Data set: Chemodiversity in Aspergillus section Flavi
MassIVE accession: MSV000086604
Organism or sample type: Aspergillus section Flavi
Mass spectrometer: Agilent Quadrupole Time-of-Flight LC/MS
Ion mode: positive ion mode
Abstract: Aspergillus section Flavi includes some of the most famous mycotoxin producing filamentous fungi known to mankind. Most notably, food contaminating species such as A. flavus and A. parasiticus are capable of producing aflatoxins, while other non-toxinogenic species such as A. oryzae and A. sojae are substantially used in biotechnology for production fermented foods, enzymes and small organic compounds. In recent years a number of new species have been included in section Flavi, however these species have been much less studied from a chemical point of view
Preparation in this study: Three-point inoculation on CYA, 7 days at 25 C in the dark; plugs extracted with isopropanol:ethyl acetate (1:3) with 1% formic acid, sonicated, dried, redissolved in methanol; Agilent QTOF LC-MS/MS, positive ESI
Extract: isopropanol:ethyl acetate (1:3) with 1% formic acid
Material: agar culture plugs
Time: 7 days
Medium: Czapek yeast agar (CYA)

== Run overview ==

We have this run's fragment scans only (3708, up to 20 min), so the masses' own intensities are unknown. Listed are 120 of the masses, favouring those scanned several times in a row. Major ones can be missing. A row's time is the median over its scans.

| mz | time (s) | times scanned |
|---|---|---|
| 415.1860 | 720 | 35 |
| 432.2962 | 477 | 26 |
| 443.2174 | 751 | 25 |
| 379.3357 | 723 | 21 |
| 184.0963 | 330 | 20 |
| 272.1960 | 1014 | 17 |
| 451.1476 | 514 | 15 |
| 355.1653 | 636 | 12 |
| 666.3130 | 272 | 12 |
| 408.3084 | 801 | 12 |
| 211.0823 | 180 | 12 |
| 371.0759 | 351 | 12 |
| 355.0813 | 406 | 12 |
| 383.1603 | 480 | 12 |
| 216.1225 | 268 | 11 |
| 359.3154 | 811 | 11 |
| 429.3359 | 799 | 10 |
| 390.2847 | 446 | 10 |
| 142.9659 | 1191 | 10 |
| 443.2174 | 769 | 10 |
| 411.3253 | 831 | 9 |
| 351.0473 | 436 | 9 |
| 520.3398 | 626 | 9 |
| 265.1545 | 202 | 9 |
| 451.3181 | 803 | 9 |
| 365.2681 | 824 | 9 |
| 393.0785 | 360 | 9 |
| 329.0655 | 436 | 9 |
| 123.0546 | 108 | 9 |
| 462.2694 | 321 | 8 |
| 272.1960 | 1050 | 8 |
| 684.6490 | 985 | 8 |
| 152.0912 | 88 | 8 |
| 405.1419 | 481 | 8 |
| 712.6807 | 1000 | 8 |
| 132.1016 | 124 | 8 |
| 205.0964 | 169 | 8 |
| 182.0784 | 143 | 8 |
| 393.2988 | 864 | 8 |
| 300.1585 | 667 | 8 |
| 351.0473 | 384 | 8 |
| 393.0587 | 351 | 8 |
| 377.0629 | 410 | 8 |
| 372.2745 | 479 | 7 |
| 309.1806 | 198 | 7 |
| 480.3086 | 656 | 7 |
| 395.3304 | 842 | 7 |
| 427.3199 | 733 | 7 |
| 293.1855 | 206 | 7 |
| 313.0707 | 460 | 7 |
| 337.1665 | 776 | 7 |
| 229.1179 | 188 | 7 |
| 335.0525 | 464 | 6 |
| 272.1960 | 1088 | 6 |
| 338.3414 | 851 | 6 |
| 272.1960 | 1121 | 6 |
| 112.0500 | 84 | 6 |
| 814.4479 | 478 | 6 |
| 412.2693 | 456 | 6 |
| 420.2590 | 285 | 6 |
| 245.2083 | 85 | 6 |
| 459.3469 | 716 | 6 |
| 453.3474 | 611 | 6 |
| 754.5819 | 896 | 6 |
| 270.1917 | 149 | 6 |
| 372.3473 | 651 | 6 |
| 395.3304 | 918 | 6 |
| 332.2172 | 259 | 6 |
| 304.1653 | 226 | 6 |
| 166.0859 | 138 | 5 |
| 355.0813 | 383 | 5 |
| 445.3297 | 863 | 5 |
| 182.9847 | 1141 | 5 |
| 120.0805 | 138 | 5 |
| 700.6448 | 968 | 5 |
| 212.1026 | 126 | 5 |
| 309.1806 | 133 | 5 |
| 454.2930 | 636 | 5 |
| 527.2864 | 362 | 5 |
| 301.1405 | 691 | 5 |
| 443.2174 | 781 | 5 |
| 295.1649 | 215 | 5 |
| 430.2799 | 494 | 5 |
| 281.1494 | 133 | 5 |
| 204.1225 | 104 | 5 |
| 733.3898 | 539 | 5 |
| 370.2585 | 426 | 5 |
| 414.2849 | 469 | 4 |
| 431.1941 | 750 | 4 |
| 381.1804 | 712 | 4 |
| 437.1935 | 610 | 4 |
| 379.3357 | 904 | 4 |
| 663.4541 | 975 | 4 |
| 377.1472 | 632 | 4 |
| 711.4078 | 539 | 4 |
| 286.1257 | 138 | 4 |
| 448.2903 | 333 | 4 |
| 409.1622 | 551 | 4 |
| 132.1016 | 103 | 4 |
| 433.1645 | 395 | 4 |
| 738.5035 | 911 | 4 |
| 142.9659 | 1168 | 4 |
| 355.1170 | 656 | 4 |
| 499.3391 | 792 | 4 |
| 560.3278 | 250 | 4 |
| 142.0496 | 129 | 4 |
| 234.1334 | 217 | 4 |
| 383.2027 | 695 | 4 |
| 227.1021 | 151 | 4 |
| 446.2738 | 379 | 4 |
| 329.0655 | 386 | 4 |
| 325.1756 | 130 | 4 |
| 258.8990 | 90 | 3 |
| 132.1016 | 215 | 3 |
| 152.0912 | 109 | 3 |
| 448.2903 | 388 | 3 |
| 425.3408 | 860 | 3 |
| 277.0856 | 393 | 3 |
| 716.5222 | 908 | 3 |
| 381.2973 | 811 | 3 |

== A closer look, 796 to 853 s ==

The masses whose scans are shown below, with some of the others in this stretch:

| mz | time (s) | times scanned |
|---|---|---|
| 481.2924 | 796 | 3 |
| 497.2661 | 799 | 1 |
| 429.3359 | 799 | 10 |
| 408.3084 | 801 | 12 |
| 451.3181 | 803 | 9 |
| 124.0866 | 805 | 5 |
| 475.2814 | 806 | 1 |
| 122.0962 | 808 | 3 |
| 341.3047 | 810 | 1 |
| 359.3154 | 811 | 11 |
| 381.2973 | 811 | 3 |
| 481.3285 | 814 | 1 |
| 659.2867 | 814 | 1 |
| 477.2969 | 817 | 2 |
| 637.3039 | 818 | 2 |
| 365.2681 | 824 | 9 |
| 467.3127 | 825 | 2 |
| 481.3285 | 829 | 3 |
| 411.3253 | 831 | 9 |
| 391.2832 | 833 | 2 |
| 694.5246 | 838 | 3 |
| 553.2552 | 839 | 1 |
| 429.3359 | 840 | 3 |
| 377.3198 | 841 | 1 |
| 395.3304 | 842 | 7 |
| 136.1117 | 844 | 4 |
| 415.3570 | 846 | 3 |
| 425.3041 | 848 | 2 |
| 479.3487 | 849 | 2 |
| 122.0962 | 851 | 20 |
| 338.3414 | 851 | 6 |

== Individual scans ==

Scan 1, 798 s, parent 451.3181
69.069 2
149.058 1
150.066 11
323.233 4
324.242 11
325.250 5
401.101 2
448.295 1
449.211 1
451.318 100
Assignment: The ion is C28H44NaO3+. Another ion of the same compound would help confirm this. (p = 0.92).
Peak assignments:
451.318: C28H44NaO3+ (precursor)
324.242: C21H33NaO+•
323.233: C21H32NaO+ (loss of C7H12O2)
149.058: C7H10NaO2+
69.069: C5H9+

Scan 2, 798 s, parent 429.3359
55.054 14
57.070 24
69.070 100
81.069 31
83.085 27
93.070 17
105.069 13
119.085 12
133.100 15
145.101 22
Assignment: Tentative: Ergosterol peroxide (C28H44O3, [M+H]+), C12CCC3(C)C(C(C)C=CC(C)C(C)C)CCC3C13C=CC1(CC(O)CCC21C)OO3, or a close isomer.
Peak assignments:
145.101: C11H13+
133.100: C10H13+
119.085: C9H11+
105.069: C8H9+
93.070: C7H9+
83.085: C6H11+
81.069: C6H9+
69.070: C5H9+
57.070: C4H9+
55.054: C4H7+

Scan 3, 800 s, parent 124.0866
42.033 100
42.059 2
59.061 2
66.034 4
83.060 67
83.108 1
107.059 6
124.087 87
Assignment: The ion is C6H10N3+. (p = 0.98).
Peak assignments:
83.060: C4H7N2+ (loss of C2H3N)
42.033: C2H4N+ (loss of C4H6N2)

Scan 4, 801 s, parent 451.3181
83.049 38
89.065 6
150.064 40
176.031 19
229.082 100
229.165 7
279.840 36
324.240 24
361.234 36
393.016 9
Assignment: Comes out with scan 2, and together they fit one molecule, C28H44O3, as [M+H]+ there and [M+Na]+ here. That would make the ion C28H44NaO3+.
Peak assignments:
324.240: C21H33NaO+•
229.082: C12H14NaO3+
83.049: C5H7O+

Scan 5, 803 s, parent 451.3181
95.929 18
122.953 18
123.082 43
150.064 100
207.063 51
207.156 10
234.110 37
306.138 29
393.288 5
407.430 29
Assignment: Appears at about the same time as scan 2, and together they fit one molecule, C28H44O3, as [M+H]+ there and [M+Na]+ here. The ion is then C28H44NaO3+.

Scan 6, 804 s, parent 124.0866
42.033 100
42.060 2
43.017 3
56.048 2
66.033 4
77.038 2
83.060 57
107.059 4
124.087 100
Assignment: The ion is C6H10N3+. (p = 1.00).
Peak assignments:
124.087: C6H10N3+ (precursor)
83.060: C4H7N2+ (loss of C2H3N)
42.033: C2H4N+ (loss of C4H6N2)

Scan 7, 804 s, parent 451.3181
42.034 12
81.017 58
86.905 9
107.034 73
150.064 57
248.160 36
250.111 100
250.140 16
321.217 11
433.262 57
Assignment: Comes out with scan 2, and the two masses fit one molecule, C28H44O3, as [M+H]+ there and [M+Na]+ here. That would make the ion C28H44NaO3+.

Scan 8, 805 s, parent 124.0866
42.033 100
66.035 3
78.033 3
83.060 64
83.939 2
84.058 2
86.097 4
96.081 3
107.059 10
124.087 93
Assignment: The ion is C6H10N3+. (p = 1.00).
Peak assignments:
124.087: C6H10N3+ (precursor)
107.059: C6H7N2+ (loss of NH3)
83.060: C4H7N2+ (loss of C2H3N)
42.033: C2H4N+ (loss of C4H6N2)

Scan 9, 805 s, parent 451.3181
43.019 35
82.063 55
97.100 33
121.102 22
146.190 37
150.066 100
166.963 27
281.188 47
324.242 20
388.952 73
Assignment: Elutes with scan 2, and together they fit one molecule, C28H44O3, as [M+H]+ there and [M+Na]+ here. So this ion is probably C28H44NaO3+.

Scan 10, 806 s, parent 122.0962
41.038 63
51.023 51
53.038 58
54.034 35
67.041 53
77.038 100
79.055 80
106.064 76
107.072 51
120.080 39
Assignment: The ion is C8H12N+. (p = 1.00). Likely class: Pyridines and derivatives.
Peak assignments:
107.072: C7H9N+•
106.064: C7H8N+ (loss of CH4)
79.055: C6H7+ (loss of C2H5N)
77.038: C6H5+ (loss of C2H7N)
54.034: C3H4N+ (loss of C5H8)
53.038: C4H5+ (loss of C4H7N)
51.023: C4H3+ (loss of C4H9N)
41.038: C3H5+ (loss of C5H7N)

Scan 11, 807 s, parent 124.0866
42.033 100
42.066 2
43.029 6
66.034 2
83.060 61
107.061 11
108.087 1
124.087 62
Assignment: The ion is C6H10N3+. (p = 1.00).
Peak assignments:
124.087: C6H10N3+ (precursor)
107.061: C6H7N2+ (loss of NH3)
83.060: C4H7N2+ (loss of C2H3N)
42.033: C2H4N+ (loss of C4H6N2)

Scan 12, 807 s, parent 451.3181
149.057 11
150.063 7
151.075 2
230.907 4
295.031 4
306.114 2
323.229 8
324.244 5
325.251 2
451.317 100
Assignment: Comes out with scan 2, and together they fit one molecule, C28H44O3, as [M+H]+ there and [M+Na]+ here. That would make the ion C28H44NaO3+.

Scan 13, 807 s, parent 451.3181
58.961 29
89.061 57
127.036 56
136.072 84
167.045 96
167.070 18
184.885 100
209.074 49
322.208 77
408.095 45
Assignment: Appears at about the same time as scan 2, and the two masses fit one molecule, C28H44O3, as [M+H]+ there and [M+Na]+ here. So this ion is probably C28H44NaO3+.

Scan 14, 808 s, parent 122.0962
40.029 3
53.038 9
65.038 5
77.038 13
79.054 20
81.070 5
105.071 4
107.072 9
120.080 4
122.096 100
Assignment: C8H12N+; most likely C8H11N as [M+H]+. No structure assigned. (p = 0.96).
Peak assignments:
122.096: C8H12N+ (precursor)
107.072: C7H9N+•
105.071: C8H9+ (loss of NH3)
81.070: C6H9+ (loss of C2H3N)
79.054: C6H7+ (loss of C2H5N)
77.038: C6H5+ (loss of C2H7N)
65.038: C5H5+ (loss of C3H7N)
53.038: C4H5+ (loss of C4H7N)
Structure candidates for C8H11N [M+H]+, most likely first:
2,4,6-Trimethylpyridine, Cc1cc(C)nc(C)c1: 0.48
2,3,6-trimethylpyridine, Cc1ccc(C)c(C)n1: 0.06
other: 0.46

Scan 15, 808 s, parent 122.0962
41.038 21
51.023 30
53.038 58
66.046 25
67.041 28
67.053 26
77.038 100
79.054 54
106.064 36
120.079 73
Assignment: The ion is C8H12N+. (p = 1.00). Likely class: Pyridines and derivatives.
Peak assignments:
106.064: C7H8N+ (loss of CH4)
79.054: C6H7+ (loss of C2H5N)
77.038: C6H5+ (loss of C2H7N)
67.053: C5H7+ (loss of C3H5N)
53.038: C4H5+ (loss of C4H7N)
51.023: C4H3+ (loss of C4H9N)
41.038: C3H5+ (loss of C5H7N)

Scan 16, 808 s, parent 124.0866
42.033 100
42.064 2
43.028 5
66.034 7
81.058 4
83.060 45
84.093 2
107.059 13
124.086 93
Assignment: The ion is C6H10N3+. (p = 1.00).
Peak assignments:
124.086: C6H10N3+ (precursor)
107.059: C6H7N2+ (loss of NH3)
83.060: C4H7N2+ (loss of C2H3N)
66.034: C4H4N+ (loss of C2H6N2)
42.033: C2H4N+ (loss of C4H6N2)

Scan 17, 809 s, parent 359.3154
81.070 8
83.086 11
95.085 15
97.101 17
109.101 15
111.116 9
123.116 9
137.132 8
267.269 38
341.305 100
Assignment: Tentative: MG 18:0 (C21H42O4, [M+H]+). Branching and the place of the chain on the backbone are not determined.
Peak assignments:
341.305: C21H41O3+ (loss of H2O)
267.269: C18H35O+ (loss of C3H8O3)
137.132: C10H17+
123.116: C9H15+
111.116: C8H15+
109.101: C8H13+
97.101: C7H13+
95.085: C7H11+
83.086: C6H11+
81.070: C6H9+

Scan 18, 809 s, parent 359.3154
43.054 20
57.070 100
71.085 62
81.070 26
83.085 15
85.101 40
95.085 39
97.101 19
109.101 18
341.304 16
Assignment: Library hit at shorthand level: MG 18:0 | C21H42O4 | [M+H]+. The spectrum gives chain length, not branching or attachment site.
Peak assignments:
341.304: C21H41O3+ (loss of H2O)
109.101: C8H13+
97.101: C7H13+
95.085: C7H11+
85.101: C6H13+
83.085: C6H11+
81.070: C6H9+
71.085: C5H11+
57.070: C4H9+

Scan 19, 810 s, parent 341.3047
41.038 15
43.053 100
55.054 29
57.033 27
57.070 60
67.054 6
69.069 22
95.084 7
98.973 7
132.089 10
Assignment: Appears at about the same time as scan 18, and the two masses fit one molecule, C21H42O4, as [M+H]+ there and [M+H-H2O]+ here. That would make the ion C21H41O3+.
Peak assignments:
95.084: C7H11+
69.069: C5H9+
67.054: C5H7+
57.070: C4H9+
57.033: C3H5O+
55.054: C4H7+
43.053: C3H7+
41.038: C3H5+

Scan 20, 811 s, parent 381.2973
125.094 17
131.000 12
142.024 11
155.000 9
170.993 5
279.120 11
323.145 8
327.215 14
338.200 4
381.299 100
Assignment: Appears at about the same time as scan 18, and the two masses fit one molecule, C21H42O4, as [M+H]+ there and [M+Na]+ here. The ion is then C21H42NaO4+.

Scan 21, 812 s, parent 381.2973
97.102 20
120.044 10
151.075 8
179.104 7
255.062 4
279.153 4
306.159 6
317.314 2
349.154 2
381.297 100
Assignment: Elutes with scan 18, and together they fit one molecule, C21H42O4, as [M+H]+ there and [M+Na]+ here. The ion is then C21H42NaO4+.

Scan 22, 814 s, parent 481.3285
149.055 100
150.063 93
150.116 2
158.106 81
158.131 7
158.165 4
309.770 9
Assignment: Tentative composition C29H46NaO4+. Another ion of the same compound would help confirm this. Much of the strong signal is not assigned to this ion.

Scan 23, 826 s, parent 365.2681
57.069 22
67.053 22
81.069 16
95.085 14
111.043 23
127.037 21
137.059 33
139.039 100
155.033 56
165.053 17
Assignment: Tentatively 1-(2,4,6-trihydroxyphenyl)hexadecan-1-one, CCCCCCCCCCCCCCCC(=O)c1c(O)cc(O)cc1O or a related isomer (C22H36O4, [M+H]+). (p = 0.51). Likely class: Organooxygen compounds.
Peak assignments:
165.053: C9H9O3+
155.033: C7H7O4+
139.039: C7H7O3+
137.059: C8H9O2+
95.085: C7H11+
81.069: C6H9+
57.069: C4H9+
Structure candidates for C22H36O4 [M+H]+, most likely first:
1-(2,4,6-trihydroxyphenyl)hexadecan-1-one, CCCCCCCCCCCCCCCC(=O)c1c(O)cc(O)cc1O: 0.29
other: 0.71

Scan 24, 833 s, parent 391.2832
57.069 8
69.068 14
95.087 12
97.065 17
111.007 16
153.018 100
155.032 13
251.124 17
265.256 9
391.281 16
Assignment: Tentative composition C24H39O4+. (p = 0.79).
Peak assignments:
391.281: C24H39O4+ (precursor)
153.018: C7H5O4+
111.007: C5H3O3+
97.065: C6H9O+
57.069: C4H9+
Structure candidates for C24H38O4 [M+H]+, most likely first:
5,8-dihydroxy-2-pentadecyl-2,3-dihydrochromen-4-one, CCCCCCCCCCCCCCCC1CC(=O)c2c(O)ccc(O)c2O1: 0.13
other: 0.87

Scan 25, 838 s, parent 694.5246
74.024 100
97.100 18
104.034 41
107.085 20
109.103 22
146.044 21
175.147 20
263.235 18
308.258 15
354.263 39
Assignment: Tentative composition C40H72NO8+. A better scan would help confirm this. (p = 0.76).
Peak assignments:
354.263: C20H36NO4+
308.258: C19H34NO2+
263.235: C18H31O+
175.147: C13H19+
107.085: C8H11+
97.100: C7H13+

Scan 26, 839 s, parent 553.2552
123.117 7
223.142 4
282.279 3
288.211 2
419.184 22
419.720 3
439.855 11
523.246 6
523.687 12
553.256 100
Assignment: Losses from the precursor: CH2O to 523.246. Low-mass fragments fit 123.117 C9H15+.

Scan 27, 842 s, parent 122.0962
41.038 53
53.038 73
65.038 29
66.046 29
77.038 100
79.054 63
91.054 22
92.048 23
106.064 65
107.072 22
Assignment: The ion is C8H12N+. (p = 1.00). Likely class: Pyridines and derivatives.
Peak assignments:
107.072: C7H9N+•
106.064: C7H8N+ (loss of CH4)
92.048: C6H6N+ (loss of C2H6)
91.054: C7H7+ (loss of CH5N)
79.054: C6H7+ (loss of C2H5N)
77.038: C6H5+ (loss of C2H7N)
65.038: C5H5+ (loss of C3H7N)
53.038: C4H5+ (loss of C4H7N)
41.038: C3H5+ (loss of C5H7N)

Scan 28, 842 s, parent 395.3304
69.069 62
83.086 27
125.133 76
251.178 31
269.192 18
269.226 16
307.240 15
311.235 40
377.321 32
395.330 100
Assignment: The ion is C28H43O+. (p = 1.00). Likely class: Steroids and steroid derivatives.
Peak assignments:
395.330: C28H43O+ (precursor)
377.321: C28H41+ (loss of H2O)
311.235: C22H31O+ (loss of C6H12)
307.240: C23H31+ (loss of C5H12O)
269.226: C20H29+ (loss of C8H14O)
251.178: C19H23+ (loss of C9H20O)
125.133: C9H17+
83.086: C6H11+
69.069: C5H9+

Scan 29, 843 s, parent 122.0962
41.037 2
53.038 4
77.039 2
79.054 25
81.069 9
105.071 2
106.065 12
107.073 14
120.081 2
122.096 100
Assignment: The ion is C8H12N+. (p = 1.00).
Peak assignments:
122.096: C8H12N+ (precursor)
107.073: C7H9N+•
106.065: C7H8N+ (loss of CH4)
81.069: C6H9+ (loss of C2H3N)
79.054: C6H7+ (loss of C2H5N)
77.039: C6H5+ (loss of C2H7N)
53.038: C4H5+ (loss of C4H7N)

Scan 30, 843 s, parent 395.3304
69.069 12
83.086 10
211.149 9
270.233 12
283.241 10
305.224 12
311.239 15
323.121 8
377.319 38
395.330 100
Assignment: The ion is C28H43O+. (p = 0.97). Likely class: Steroids and steroid derivatives.
Peak assignments:
395.330: C28H43O+ (precursor)
377.319: C28H41+ (loss of H2O)
283.241: C21H31+ (loss of C7H12O)
270.233: C20H30+•
211.149: C16H19+ (loss of C12H24O)
83.086: C6H11+
69.069: C5H9+
Structure candidates for C28H42O [M+H]+, most likely first:
dehydroergosterol, CC(C)C(C)C=CC(C)C1CCC2C3=CC=C4CC(O)CCC4(C)C3=CCC21C: 0.10
C=C(CCC(C)C1CC=C2C3=C(CCC21C)C1(C)CCC(O)CC1=CC3)C(C)C: 0.07
other: 0.83

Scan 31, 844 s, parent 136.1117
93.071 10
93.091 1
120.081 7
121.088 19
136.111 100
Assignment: The ion is C9H14N+. (p = 1.00).
Peak assignments:
136.111: C9H14N+ (precursor)
121.088: C8H11N+•
120.081: C8H10N+ (loss of CH4)

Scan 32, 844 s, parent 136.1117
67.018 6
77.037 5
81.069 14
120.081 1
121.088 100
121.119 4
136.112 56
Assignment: The ion is C9H14N+. (p = 1.00).
Peak assignments:
136.112: C9H14N+ (precursor)
121.088: C8H11N+•

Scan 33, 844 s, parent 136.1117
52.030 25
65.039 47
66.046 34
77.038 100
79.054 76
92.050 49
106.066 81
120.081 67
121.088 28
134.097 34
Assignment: The ion is C9H14N+. (p = 1.00).
Peak assignments:
121.088: C8H11N+•
120.081: C8H10N+ (loss of CH4)
92.050: C6H6N+ (loss of C3H8)
79.054: C6H7+ (loss of C3H7N)
77.038: C6H5+ (loss of C3H9N)
65.039: C5H5+ (loss of C4H9N)

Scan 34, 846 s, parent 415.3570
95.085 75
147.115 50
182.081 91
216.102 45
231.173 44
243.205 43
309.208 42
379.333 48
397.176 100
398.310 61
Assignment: Tentative composition C28H47O2+. Much of the strong signal is not assigned to this ion.

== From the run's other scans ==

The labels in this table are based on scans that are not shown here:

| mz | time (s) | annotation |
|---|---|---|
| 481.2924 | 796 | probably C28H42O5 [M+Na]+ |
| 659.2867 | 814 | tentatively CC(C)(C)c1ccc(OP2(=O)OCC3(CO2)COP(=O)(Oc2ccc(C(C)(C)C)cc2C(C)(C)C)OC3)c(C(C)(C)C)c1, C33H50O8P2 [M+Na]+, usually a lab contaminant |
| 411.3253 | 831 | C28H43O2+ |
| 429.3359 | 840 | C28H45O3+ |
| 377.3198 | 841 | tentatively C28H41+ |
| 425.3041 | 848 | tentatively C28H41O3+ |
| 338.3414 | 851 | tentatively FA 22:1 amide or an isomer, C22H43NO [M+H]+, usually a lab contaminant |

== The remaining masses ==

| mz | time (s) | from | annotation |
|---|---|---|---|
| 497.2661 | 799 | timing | probably [M+K]+ of the molecule that gives 481.2924 (C28H42O5) |
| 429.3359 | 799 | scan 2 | tentatively Ergosterol peroxide or an isomer, C28H44O3 [M+H]+ |
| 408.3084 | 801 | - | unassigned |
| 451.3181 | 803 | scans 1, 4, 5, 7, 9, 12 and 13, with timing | probably [M+Na]+ of the molecule that gives 429.3359 (tentatively Ergosterol peroxide or an isomer) |
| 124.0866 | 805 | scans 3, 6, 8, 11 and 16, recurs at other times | C6H10N3+ (perhaps background, or a peak's tail) |
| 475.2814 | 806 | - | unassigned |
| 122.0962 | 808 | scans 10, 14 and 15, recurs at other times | probably C8H11N [M+H]+ (perhaps background, or a peak's tail) |
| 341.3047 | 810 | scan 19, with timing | probably [M+H-H2O]+ of the molecule that gives 359.3154 (putatively MG 18:0) |
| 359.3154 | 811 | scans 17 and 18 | putatively MG 18:0, C21H42O4 [M+H]+ |
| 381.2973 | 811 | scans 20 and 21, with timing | probably [M+Na]+ of the molecule that gives 359.3154 (putatively MG 18:0) |
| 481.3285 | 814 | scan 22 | tentatively C29H46NaO4+ (the spectrum may be mixed) |
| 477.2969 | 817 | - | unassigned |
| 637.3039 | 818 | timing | probably [M+H]+ of the molecule that gives 659.2867 (C33H50O8P2), usually a lab contaminant |
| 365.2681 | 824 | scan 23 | tentatively 1-(2,4,6-trihydroxyphenyl)hexadecan-1-one or an isomer, C22H36O4 [M+H]+ |
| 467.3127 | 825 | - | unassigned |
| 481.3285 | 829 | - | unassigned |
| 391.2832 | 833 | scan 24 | tentatively C24H39O4+ |
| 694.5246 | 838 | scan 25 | tentatively C40H72NO8+ |
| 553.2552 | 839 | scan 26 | unassigned |
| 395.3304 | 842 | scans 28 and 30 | C28H43O+ |
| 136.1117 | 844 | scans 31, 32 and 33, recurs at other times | C9H14N+ (perhaps background, or a peak's tail) |
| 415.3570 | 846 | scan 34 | tentatively C28H47O2+ (the spectrum may be mixed) |
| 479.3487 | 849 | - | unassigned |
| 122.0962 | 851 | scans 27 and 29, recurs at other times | C8H12N+ (perhaps background, or a peak's tail) |

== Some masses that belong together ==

- At 796 s, 2 masses probably come from one molecule, C28H42O5: 481.2924 [M+Na]+ and 497.2661 [M+K]+.
- At 799 s, 2 masses probably come from one molecule, tentatively Ergosterol peroxide or an isomer (C28H44O3): 429.3359 [M+H]+ and 451.3181 [M+Na]+.
- At 811 s, 3 masses probably come from one molecule, putatively MG 18:0 (C21H42O4): 359.3154 [M+H]+, 381.2973 [M+Na]+ and 341.3047 [M+H-H2O]+.
- At 814 s, 2 masses probably come from one molecule, tentatively CC(C)(C)c1ccc(OP2(=O)OCC3(CO2)COP(=O)(Oc2ccc(C(C)(C)C)cc2C(C)(C)C)OC3)c(C(C)(C)C)c1 (C33H50O8P2), usually a lab contaminant: 659.2867 [M+Na]+ and 637.3039 [M+H]+.